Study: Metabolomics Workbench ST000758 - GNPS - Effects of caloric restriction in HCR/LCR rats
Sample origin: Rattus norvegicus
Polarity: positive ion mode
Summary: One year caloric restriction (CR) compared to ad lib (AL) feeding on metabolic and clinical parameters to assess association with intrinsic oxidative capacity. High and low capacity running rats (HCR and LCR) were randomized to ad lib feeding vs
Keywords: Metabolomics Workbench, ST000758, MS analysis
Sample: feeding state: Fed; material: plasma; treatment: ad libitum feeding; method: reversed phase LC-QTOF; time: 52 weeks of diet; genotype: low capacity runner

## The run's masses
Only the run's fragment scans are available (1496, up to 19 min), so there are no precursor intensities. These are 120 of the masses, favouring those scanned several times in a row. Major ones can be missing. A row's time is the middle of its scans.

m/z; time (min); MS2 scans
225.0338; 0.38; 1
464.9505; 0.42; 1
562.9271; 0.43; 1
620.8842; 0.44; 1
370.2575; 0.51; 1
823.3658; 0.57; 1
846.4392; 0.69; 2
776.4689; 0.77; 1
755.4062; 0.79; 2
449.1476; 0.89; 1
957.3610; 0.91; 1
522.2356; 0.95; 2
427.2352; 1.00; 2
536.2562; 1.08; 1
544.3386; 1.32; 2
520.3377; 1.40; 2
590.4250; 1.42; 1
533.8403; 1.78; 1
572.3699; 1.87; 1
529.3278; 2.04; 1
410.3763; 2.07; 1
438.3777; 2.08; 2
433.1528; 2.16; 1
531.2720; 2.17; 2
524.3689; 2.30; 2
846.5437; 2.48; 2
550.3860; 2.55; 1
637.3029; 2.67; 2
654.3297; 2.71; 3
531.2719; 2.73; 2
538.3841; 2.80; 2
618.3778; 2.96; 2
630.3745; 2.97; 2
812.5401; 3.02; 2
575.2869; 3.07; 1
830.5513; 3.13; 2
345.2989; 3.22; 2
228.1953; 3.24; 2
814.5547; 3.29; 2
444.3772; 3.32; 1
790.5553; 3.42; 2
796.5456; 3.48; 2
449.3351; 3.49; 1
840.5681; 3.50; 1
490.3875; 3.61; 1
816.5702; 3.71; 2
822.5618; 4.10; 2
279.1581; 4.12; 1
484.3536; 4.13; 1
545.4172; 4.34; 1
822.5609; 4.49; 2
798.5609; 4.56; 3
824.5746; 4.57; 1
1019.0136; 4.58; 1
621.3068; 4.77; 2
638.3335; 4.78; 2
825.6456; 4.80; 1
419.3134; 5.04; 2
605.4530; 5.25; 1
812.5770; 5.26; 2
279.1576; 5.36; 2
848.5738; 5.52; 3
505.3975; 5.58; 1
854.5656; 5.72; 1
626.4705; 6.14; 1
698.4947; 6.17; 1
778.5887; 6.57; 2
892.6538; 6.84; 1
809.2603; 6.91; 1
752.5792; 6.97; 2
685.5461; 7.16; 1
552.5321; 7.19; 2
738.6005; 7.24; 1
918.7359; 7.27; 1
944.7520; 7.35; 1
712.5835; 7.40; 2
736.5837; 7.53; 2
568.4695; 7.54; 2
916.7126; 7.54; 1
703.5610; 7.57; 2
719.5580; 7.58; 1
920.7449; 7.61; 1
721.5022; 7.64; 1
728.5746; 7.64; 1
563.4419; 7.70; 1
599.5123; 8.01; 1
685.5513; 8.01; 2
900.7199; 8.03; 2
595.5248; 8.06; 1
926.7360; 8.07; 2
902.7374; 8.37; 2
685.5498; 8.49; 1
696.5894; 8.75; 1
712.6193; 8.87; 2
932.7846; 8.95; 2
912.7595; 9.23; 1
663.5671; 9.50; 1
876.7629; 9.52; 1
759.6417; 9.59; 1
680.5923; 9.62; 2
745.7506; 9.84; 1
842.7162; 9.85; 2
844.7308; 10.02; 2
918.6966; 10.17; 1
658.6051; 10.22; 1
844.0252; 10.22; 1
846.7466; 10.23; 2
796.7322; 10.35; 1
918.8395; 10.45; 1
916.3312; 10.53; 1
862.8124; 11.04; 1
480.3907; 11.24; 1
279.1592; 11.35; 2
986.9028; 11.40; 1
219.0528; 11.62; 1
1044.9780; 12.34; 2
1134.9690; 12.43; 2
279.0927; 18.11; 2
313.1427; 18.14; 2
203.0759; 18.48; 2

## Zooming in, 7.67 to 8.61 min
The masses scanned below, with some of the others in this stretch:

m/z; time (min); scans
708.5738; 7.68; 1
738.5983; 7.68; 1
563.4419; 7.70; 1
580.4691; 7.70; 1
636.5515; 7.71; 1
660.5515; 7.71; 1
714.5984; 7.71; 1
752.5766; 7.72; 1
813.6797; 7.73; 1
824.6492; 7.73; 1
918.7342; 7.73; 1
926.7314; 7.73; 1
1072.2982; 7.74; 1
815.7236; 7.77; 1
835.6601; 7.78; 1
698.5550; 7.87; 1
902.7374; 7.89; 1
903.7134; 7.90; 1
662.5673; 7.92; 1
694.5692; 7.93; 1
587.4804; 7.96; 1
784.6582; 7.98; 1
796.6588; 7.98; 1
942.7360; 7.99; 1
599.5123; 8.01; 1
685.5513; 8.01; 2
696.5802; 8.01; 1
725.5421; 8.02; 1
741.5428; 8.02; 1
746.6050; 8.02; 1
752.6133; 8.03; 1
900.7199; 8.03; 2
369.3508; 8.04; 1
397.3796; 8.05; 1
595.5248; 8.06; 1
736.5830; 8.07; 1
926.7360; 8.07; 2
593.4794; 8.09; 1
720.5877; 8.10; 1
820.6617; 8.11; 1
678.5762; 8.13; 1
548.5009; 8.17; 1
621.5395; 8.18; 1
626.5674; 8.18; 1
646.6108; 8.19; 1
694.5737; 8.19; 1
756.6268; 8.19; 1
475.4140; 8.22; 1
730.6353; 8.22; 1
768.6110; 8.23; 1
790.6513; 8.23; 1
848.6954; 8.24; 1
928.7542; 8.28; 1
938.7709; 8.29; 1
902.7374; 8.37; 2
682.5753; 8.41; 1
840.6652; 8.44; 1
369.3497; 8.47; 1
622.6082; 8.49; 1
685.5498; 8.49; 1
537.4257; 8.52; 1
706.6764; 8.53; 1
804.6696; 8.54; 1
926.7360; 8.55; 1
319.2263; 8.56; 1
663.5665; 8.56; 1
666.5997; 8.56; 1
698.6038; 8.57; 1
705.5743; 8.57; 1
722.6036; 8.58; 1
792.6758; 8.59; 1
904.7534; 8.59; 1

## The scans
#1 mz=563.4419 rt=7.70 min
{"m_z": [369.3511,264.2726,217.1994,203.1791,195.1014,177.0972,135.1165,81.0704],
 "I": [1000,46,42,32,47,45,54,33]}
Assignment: [M+H]+ of C38H58O3; a weak lead is CCCCOc1ccc(C(=O)OC2CCC3(C)C(=CCC4C3CCC3(C)C(C(C)CCCC(C)C)CCC43)C2)cc1 or something close to it. (p = 0.51).
Peak formulas, by exact mass: 369.3511 C27H45+; 195.1014 C11H15O3+; 135.1165 C10H15+
Candidates for C38H58O3 [M+H]+, with the chance of each: CCCCOc1ccc(C(=O)OC2CCC3(C)C(=CCC4C3CCC3(C)C(C(C)CCCC(C)C)CCC43)C2)cc1: 0.31; CCCCCCCCC1CCC2C3CC=C4CC(OC(=O)c5ccc(OCCCC)cc5)CCC4(C)C3CCC12C (in silico): 0.05; CCCCc1ccc(C(=O)OOC2CCC3(C)C(=CCC4C3CCC3(C)C(C(C)CCCC(C)C)CCC43)C2)cc1: 0.03; other: 0.61

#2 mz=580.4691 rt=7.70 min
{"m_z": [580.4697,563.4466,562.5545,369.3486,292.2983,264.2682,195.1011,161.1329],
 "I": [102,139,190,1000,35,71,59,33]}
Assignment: Appears at about the same time as scan 1, and together they fit one molecule, C38H58O3, as [M+H]+ there and [M+NH4]+ here. [M+NH4]+ of C38H58O3; a weak lead is CCCCOc1ccc(C(=O)OC2CCC3(C)C(=CCC4C3CCC3(C)C(C(C)CCCC(C)C)CCC43)C2)cc1 or something close to it. (p = 0.51). Likely class: Steroids and steroid derivatives.
Peak formulas, by exact mass: 580.4697 precursor; 563.4466 C38H59O3+ (NH3 lost); 369.3486 C27H45+; 264.2682 C18H34N+; 195.1011 C11H15O3+
Candidates for C38H58O3 [M+NH4]+, with the chance of each: CCCCOc1ccc(C(=O)OC2CCC3(C)C(=CCC4C3CCC3(C)C(C(C)CCCC(C)C)CCC43)C2)cc1: 0.38; CC(C)CCCC(C)C1CCC2C3CC=C4CC(OC(=O)c5ccccc5CCCCO)CCC4(C)C3CCC12C: 0.07; other: 0.55

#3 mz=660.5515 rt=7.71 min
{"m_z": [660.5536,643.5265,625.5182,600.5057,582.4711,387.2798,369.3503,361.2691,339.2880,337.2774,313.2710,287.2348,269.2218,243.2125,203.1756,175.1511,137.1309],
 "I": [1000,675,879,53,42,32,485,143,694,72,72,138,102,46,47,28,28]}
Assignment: Ion C41H74NO5+, likely [M+NH4]+ of C41H70O5; structure open. (p = 0.98). Likely class: Glycerolipids.
Peak formulas, by exact mass: 660.5536 precursor; 643.5265 C41H71O5+ (NH3 lost); 625.5182 C41H69O4+ (H2O + NH3 lost); 369.3503 C27H45+; 339.2880 C21H39O3+; 287.2348 C20H31O+; 243.2125 C18H27+

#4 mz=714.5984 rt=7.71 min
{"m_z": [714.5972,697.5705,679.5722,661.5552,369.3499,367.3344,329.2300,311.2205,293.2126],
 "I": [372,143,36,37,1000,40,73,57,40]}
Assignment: A weak lead: CE 18:2;O3, C45H76O5, [M+NH4]+. (p = 0.53).
Peak formulas, by exact mass: 714.5972 precursor; 369.3499 C27H45+; 367.3344 C27H43+; 329.2300 C18H33O5+; 311.2205 C18H31O4+

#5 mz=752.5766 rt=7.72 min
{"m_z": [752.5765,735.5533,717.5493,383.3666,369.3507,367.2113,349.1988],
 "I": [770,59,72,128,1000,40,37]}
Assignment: Ion C47H78NO6+, likely [M+NH4]+ of C47H74O6; structure open. (p = 0.95). Likely class: Steroids and steroid derivatives.
Peak formulas, by exact mass: 752.5765 precursor; 735.5533 C47H75O6+ (NH3 lost); 717.5493 C47H73O5+ (H2O + NH3 lost); 383.3666 C28H47+; 369.3507 C27H45+; 367.2113 C20H31O6+

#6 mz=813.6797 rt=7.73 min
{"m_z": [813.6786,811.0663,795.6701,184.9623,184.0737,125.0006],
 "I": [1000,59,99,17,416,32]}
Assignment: Lipid: SM 42:2;O2 (C47H93N2O6P, [M+H]+). Sum composition; the individual chains are not resolved.
Peak formulas, by exact mass: 813.6786 precursor; 795.6701 C47H92N2O5P+ (H2O lost); 184.0737 C5H15NO4P+; 125.0006 C2H6O4P+

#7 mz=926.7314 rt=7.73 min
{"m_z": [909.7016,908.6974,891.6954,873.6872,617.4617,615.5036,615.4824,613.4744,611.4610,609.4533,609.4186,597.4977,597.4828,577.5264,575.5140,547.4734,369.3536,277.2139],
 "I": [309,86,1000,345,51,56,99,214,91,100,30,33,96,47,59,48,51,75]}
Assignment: The ion is C57H100NO8+.

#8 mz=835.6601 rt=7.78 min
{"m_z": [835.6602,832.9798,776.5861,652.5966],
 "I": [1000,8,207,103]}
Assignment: Appears at about the same time as scan 6, and the two masses fit one molecule, C47H93N2O6P, as [M+H]+ there and [M+Na]+ here. So this ion is probably C47H93N2NaO6P+.

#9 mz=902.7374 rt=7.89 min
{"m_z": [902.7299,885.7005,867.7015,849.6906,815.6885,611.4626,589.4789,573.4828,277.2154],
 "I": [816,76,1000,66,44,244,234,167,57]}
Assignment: Losses from the precursor: H2O + NH3 to 867.7015. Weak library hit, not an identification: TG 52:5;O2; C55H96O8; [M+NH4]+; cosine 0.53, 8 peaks.

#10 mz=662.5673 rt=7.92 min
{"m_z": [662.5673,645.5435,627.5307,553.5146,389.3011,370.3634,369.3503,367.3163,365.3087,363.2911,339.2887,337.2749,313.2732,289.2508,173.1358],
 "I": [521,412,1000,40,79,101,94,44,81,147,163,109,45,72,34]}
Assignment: Ion C41H76NO5+, likely [M+NH4]+ of C41H72O5; structure open. (p = 0.97). Likely class: Glycerolipids.
Peak formulas, by exact mass: 662.5673 precursor; 645.5435 C41H73O5+ (NH3 lost); 627.5307 C41H71O4+ (H2O + NH3 lost); 553.5146 C35H69O4+; 369.3503 C27H45+; 363.2911 C23H39O3+; 339.2887 C21H39O3+; 337.2749 C21H37O3+; 313.2732 C19H37O3+; 289.2508 C20H33O+

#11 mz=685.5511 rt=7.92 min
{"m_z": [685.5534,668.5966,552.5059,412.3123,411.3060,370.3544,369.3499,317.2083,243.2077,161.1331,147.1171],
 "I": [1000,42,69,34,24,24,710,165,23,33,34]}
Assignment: Best ion formula, uncertain: C47H73O3+. (p = 0.57).
Peak formulas, by exact mass: 685.5534 precursor; 369.3499 C27H45+; 161.1331 C12H17+; 147.1171 C11H15+
Candidates, with the chance of each: CCCCCC(O)C=CC1C(=O)C=CC1CC=CCCCC(=O)OC1CCC2(C)C(=CCC3C2CCC2(C)C(C(C)CCCC(C)C)CCC32)C1 as [M+H-H2O]+: 0.12; CCCCCC=CC=C1C(=O)C=CC1CC=CCCCC(=O)OC1CCC2(C)C(=CCC3C2CCC2(C)C(C(C)CCCC(C)C)CCC32)C1 as [M+H]+ (in silico): 0.05; CCCCCC(O)C=CC1C(O)CC(=O)C1CC=CCCCC(=O)OC1CCC2(C)C(=CCC3C2CCC2(C)C(C(C)CCCC(C)C)CCC32)C1 as [M+H-2H2O]+: 0.05; other: 0.78

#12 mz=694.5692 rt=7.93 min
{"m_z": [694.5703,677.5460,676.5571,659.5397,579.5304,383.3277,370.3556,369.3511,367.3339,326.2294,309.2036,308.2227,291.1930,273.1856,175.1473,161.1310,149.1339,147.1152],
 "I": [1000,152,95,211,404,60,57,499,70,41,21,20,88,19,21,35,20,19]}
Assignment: Ion C45H76NO4+, likely [M+NH4]+ of C45H72O4; structure open. (p = 0.90). Likely class: Steroids and steroid derivatives.
Peak formulas, by exact mass: 694.5703 precursor; 677.5460 C45H73O4+ (NH3 lost); 659.5397 C45H71O3+ (H2O + NH3 lost); 579.5304 C37H71O4+; 383.3277 C27H43O+; 369.3511 C27H45+; 367.3339 C27H43+; 309.2036 C18H29O4+; 308.2227 C18H30NO3+; 291.1930 C18H27O3+; 175.1473 C13H19+; 149.1339 C11H17+

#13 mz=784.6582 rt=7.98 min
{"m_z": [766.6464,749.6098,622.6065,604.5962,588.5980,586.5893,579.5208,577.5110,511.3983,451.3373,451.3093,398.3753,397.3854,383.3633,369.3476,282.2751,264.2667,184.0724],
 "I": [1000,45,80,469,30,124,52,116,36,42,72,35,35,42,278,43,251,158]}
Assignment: The ion is C46H90NO8+.

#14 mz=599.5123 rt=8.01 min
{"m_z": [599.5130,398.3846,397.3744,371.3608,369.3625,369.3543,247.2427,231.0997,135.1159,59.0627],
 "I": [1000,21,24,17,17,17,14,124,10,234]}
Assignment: Best ion formula, uncertain: C38H67N2O3+. Another ion of the same compound would help confirm this.

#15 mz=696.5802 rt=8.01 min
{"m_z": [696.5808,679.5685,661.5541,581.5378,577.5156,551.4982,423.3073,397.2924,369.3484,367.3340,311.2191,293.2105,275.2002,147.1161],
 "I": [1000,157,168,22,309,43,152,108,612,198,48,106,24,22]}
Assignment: Best ion formula, uncertain: C45H76NO4+. What was isolated is the M+2 isotope of that ion.

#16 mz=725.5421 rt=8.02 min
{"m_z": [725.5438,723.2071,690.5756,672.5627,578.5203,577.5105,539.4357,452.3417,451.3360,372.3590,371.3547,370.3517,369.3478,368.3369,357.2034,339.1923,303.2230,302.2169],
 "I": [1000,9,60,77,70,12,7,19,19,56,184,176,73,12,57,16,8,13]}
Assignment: Best ion formula, uncertain: C47H74NaO4+.

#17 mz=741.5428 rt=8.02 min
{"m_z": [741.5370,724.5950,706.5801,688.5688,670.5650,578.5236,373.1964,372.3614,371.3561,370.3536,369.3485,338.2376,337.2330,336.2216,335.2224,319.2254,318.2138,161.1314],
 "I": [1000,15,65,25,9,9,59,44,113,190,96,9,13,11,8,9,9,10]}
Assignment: Best ion formula, uncertain: C47H74NaO5+. Another ion of the same compound would help confirm this.

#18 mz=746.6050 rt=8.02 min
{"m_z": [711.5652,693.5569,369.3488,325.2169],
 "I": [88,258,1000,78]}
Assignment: Likely the lipid CE 22:6;O2 (C49H76O4, [M+NH4]+). (p = 0.82).
Peak formulas, by exact mass: 711.5652 C49H75O3+ (H2O + NH3 lost); 693.5569 C49H73O2+ (2 H2O + NH3 lost); 369.3488 C27H45+; 325.2169 C22H29O2+

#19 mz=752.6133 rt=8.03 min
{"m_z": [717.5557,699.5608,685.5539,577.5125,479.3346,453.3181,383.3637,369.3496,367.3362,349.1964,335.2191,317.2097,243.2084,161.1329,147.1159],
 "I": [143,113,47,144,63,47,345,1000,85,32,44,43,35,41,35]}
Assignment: Best ion formula, uncertain: C48H82NO5+. (p = 0.69).
Peak formulas, by exact mass: 685.5539 C47H73O3+; 369.3496 C27H45+; 367.3362 C27H43+; 335.2191 C20H31O4+; 317.2097 C20H29O3+; 161.1329 C12H17+

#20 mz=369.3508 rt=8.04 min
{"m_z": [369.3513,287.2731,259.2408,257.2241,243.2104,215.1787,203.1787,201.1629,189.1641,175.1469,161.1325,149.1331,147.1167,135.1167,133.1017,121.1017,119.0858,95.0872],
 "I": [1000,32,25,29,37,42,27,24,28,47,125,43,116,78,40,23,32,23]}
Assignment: The ion is C27H45+. (p = 1.00). Likely class: Steroids and steroid derivatives. Possibly formed in the source.
Peak formulas, by exact mass: 369.3513 precursor; 287.2731 C21H35+ (C6H10 lost); 259.2408 C19H31+; 243.2104 C18H27+; 215.1787 C16H23+; 203.1787 C15H23+; 201.1629 C15H21+; 189.1641 C14H21+; 175.1469 C13H19+; 161.1325 C12H17+; 149.1331 C11H17+; 147.1167 C11H15+; 135.1167 C10H15+; 133.1017 C10H13+; 121.1017 C9H13+; 119.0858 C9H11+

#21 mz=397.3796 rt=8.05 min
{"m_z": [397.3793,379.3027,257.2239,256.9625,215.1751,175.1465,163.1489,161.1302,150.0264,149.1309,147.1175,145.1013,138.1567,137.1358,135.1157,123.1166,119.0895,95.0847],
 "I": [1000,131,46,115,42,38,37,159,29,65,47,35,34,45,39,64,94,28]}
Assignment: Best ion formula, uncertain: C29H49+. Possibly formed in the source.

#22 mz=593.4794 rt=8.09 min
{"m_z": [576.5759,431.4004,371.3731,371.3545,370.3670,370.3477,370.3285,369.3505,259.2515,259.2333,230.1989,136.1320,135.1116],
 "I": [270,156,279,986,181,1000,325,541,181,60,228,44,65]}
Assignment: The ion is C40H63O3+. What was isolated is the M+2 isotope of that ion.

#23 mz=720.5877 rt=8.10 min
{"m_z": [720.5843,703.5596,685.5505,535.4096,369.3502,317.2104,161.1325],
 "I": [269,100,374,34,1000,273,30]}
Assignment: Tentatively CCCCCC(O)C=CC1C(=O)C=CC1CC=CCCCC(=O)OC1CCC2(C)C(=CCC3C2CCC2(C)C(C(C)CCCC(C)C)CCC32)C1 (C47H74O4, [M+NH4]+). (p = 0.60). Likely class: Steroids and steroid derivatives.
Peak formulas, by exact mass: 720.5843 precursor; 685.5505 C47H73O3+ (H2O + NH3 lost); 369.3502 C27H45+; 317.2104 C20H29O3+
Candidates for C47H74O4 [M+NH4]+, with the chance of each: CCCCCC(O)C=CC1C(=O)C=CC1CC=CCCCC(=O)OC1CCC2(C)C(=CCC3C2CCC2(C)C(C(C)CCCC(C)C)CCC32)C1: 0.60; other: 0.40

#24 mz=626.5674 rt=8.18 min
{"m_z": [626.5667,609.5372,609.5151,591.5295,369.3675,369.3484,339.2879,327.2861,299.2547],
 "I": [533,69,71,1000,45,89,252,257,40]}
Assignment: Lipid: DG 17:0_18:1 (C38H72O5, [M+NH4]+).
Peak formulas, by exact mass: 626.5667 precursor; 339.2879 C21H39O3+

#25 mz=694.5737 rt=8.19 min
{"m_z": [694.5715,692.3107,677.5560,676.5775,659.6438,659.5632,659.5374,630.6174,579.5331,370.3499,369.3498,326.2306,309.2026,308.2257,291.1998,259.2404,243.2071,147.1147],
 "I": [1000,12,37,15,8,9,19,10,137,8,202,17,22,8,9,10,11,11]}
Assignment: Ion C45H76NO4+, likely [M+NH4]+ of C45H72O4; structure open. (p = 0.90). Likely class: Steroids and steroid derivatives.
Peak formulas, by exact mass: 694.5715 precursor; 677.5560 C45H73O4+ (NH3 lost); 659.5374 C45H71O3+ (H2O + NH3 lost); 579.5331 C37H71O4+; 370.3499 C26H44N+; 369.3498 C27H45+; 326.2306 C18H32NO4+; 259.2404 C19H31+

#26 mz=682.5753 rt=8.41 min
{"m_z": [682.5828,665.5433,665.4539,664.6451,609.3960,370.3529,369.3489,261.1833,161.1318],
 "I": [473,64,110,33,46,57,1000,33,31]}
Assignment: Ion C44H76NO4+, likely [M+NH4]+ of C44H72O4; structure open. (p = 0.95). Likely class: Steroids and steroid derivatives.
Peak formulas, by exact mass: 682.5828 precursor; 369.3489 C27H45+

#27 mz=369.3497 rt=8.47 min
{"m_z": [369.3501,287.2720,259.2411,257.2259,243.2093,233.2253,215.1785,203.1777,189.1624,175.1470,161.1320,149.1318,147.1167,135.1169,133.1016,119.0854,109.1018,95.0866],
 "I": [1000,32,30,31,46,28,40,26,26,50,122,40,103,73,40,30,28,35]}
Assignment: The ion is C27H45+. (p = 1.00). Likely class: Steroids and steroid derivatives. Possibly formed in the source.
Peak formulas, by exact mass: 369.3501 precursor; 287.2720 C21H35+ (C6H10 lost); 259.2411 C19H31+; 257.2259 C19H29+; 243.2093 C18H27+; 233.2253 C17H29+; 215.1785 C16H23+; 189.1624 C14H21+; 175.1470 C13H19+; 161.1320 C12H17+; 149.1318 C11H17+; 147.1167 C11H15+; 135.1169 C10H15+; 133.1016 C10H13+; 119.0854 C9H11+; 109.1018 C8H13+; 95.0866 C7H11+

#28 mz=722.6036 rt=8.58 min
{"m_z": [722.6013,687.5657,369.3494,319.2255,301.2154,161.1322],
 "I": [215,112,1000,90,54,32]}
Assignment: The ion is C47H80NO4+. (p = 0.99). Likely class: Steroids and steroid derivatives.
Peak formulas, by exact mass: 722.6013 precursor; 687.5657 C47H75O3+ (H2O + NH3 lost); 369.3494 C27H45+; 319.2255 C20H31O3+; 301.2154 C20H29O2+

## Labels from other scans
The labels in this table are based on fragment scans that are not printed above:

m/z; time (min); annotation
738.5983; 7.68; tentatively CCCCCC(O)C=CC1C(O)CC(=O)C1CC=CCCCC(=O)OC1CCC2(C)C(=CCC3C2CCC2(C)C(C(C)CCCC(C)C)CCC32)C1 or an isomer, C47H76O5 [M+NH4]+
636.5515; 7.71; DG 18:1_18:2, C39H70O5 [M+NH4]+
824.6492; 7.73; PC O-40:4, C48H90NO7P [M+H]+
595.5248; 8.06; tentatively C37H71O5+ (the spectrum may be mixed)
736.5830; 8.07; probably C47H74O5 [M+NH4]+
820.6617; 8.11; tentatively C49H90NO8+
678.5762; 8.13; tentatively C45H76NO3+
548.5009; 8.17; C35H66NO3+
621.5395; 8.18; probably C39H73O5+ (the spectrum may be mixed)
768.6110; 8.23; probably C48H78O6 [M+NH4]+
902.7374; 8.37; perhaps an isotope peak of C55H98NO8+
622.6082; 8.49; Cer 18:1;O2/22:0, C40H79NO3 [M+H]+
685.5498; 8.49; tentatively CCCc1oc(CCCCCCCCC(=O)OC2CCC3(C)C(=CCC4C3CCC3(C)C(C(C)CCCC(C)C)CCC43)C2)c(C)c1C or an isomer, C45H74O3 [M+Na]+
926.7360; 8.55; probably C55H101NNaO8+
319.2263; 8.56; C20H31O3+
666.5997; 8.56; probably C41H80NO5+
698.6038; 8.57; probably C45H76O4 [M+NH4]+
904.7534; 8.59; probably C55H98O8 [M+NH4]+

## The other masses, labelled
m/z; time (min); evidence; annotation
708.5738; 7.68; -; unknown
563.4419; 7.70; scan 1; tentatively CCCCOc1ccc(C(=O)OC2CCC3(C)C(=CCC4C3CCC3(C)C(C(C)CCCC(C)C)CCC43)C2)cc1 or an isomer, C38H58O3 [M+H]+
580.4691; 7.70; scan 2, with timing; probably [M+NH4]+ of the molecule that gives 563.4419 (C38H58O3)
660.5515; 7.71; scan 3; probably C41H70O5 [M+NH4]+
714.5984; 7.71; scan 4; tentatively CE 18:2;O3, C45H76O5 [M+NH4]+
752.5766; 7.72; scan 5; probably C47H74O6 [M+NH4]+
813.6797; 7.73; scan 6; SM 42:2;O2, C47H93N2O6P [M+H]+
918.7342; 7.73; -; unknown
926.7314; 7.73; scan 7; probably C57H100NO8+
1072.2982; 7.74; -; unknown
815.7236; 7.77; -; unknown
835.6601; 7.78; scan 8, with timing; probably [M+Na]+ of the molecule that gives 813.6797 (SM 42:2;O2)
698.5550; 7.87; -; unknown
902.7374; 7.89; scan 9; unknown
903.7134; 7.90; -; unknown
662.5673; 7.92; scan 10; probably C41H72O5 [M+NH4]+
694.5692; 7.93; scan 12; probably C45H72O4 [M+NH4]+
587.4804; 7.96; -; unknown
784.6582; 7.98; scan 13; probably C46H90NO8+
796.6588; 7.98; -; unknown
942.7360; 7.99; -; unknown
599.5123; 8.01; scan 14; tentatively C38H67N2O3+
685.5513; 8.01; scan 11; tentatively C47H73O3+
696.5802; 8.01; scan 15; perhaps an isotope peak of C45H76NO4+
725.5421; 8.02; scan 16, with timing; probably [M+Na]+ of the molecule that gives 720.5877 (C47H74O4)
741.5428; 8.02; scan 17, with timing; probably [M+Na]+ of the molecule that gives 736.5830 (C47H74O5)
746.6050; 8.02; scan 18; likely CE 22:6;O2, C49H76O4 [M+NH4]+
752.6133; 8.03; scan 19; tentatively C48H82NO5+
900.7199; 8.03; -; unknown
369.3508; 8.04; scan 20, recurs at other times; C27H45+ (perhaps background, or a peak's tail)
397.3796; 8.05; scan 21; tentatively C29H49+
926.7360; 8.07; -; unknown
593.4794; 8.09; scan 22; perhaps an isotope peak of C40H63O3+
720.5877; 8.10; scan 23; tentatively CCCCCC(O)C=CC1C(=O)C=CC1CC=CCCCC(=O)OC1CCC2(C)C(=CCC3C2CCC2(C)C(C(C)CCCC(C)C)CCC32)C1, C47H74O4 [M+NH4]+
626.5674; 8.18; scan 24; DG 17:0_18:1, C38H72O5 [M+NH4]+
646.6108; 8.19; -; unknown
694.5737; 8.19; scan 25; probably C45H72O4 [M+NH4]+
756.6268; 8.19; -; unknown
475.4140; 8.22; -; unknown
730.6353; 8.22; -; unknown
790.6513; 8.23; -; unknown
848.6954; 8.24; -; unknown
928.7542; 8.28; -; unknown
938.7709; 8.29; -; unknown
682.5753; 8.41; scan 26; probably C44H72O4 [M+NH4]+
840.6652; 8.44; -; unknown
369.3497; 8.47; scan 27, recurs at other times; C27H45+ (perhaps background, or a peak's tail)
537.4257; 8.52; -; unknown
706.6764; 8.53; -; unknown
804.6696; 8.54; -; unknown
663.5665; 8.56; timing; probably [M+H]+ of the molecule that gives 685.5498 (C45H74O3)
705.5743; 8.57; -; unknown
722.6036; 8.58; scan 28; C47H80NO4+
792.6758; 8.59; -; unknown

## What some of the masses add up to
- At 7.70 min, 2 masses probably come from one molecule, tentatively CCCCOc1ccc(C(=O)OC2CCC3(C)C(=CCC4C3CCC3(C)C(C(C)CCCC(C)C)CCC43)C2)cc1 or an isomer (C38H58O3): 563.4419 [M+H]+ and 580.4691 [M+NH4]+.
- At 7.73 min, 2 masses probably come from one molecule, SM 42:2;O2 (C47H93N2O6P): 813.6797 [M+H]+ and 835.6601 [M+Na]+.
- At 8.07 min, 2 masses probably come from one molecule, C47H74O5: 736.5830 [M+NH4]+ and 741.5428 [M+Na]+.
- At 8.10 min, 2 masses probably come from one molecule, tentatively CCCCCC(O)C=CC1C(=O)C=CC1CC=CCCCC(=O)OC1CCC2(C)C(=CCC3C2CCC2(C)C(C(C)CCCC(C)C)CCC32)C1 (C47H74O4): 720.5877 [M+NH4]+ and 725.5421 [M+Na]+.
- At 8.49 min, 2 masses probably come from one molecule, tentatively CCCc1oc(CCCCCCCCC(=O)OC2CCC3(C)C(=CCC4C3CCC3(C)C(C(C)CCCC(C)C)CCC43)C2)c(C)c1C or an isomer (C45H74O3): 685.5498 [M+Na]+ and 663.5665 [M+H]+.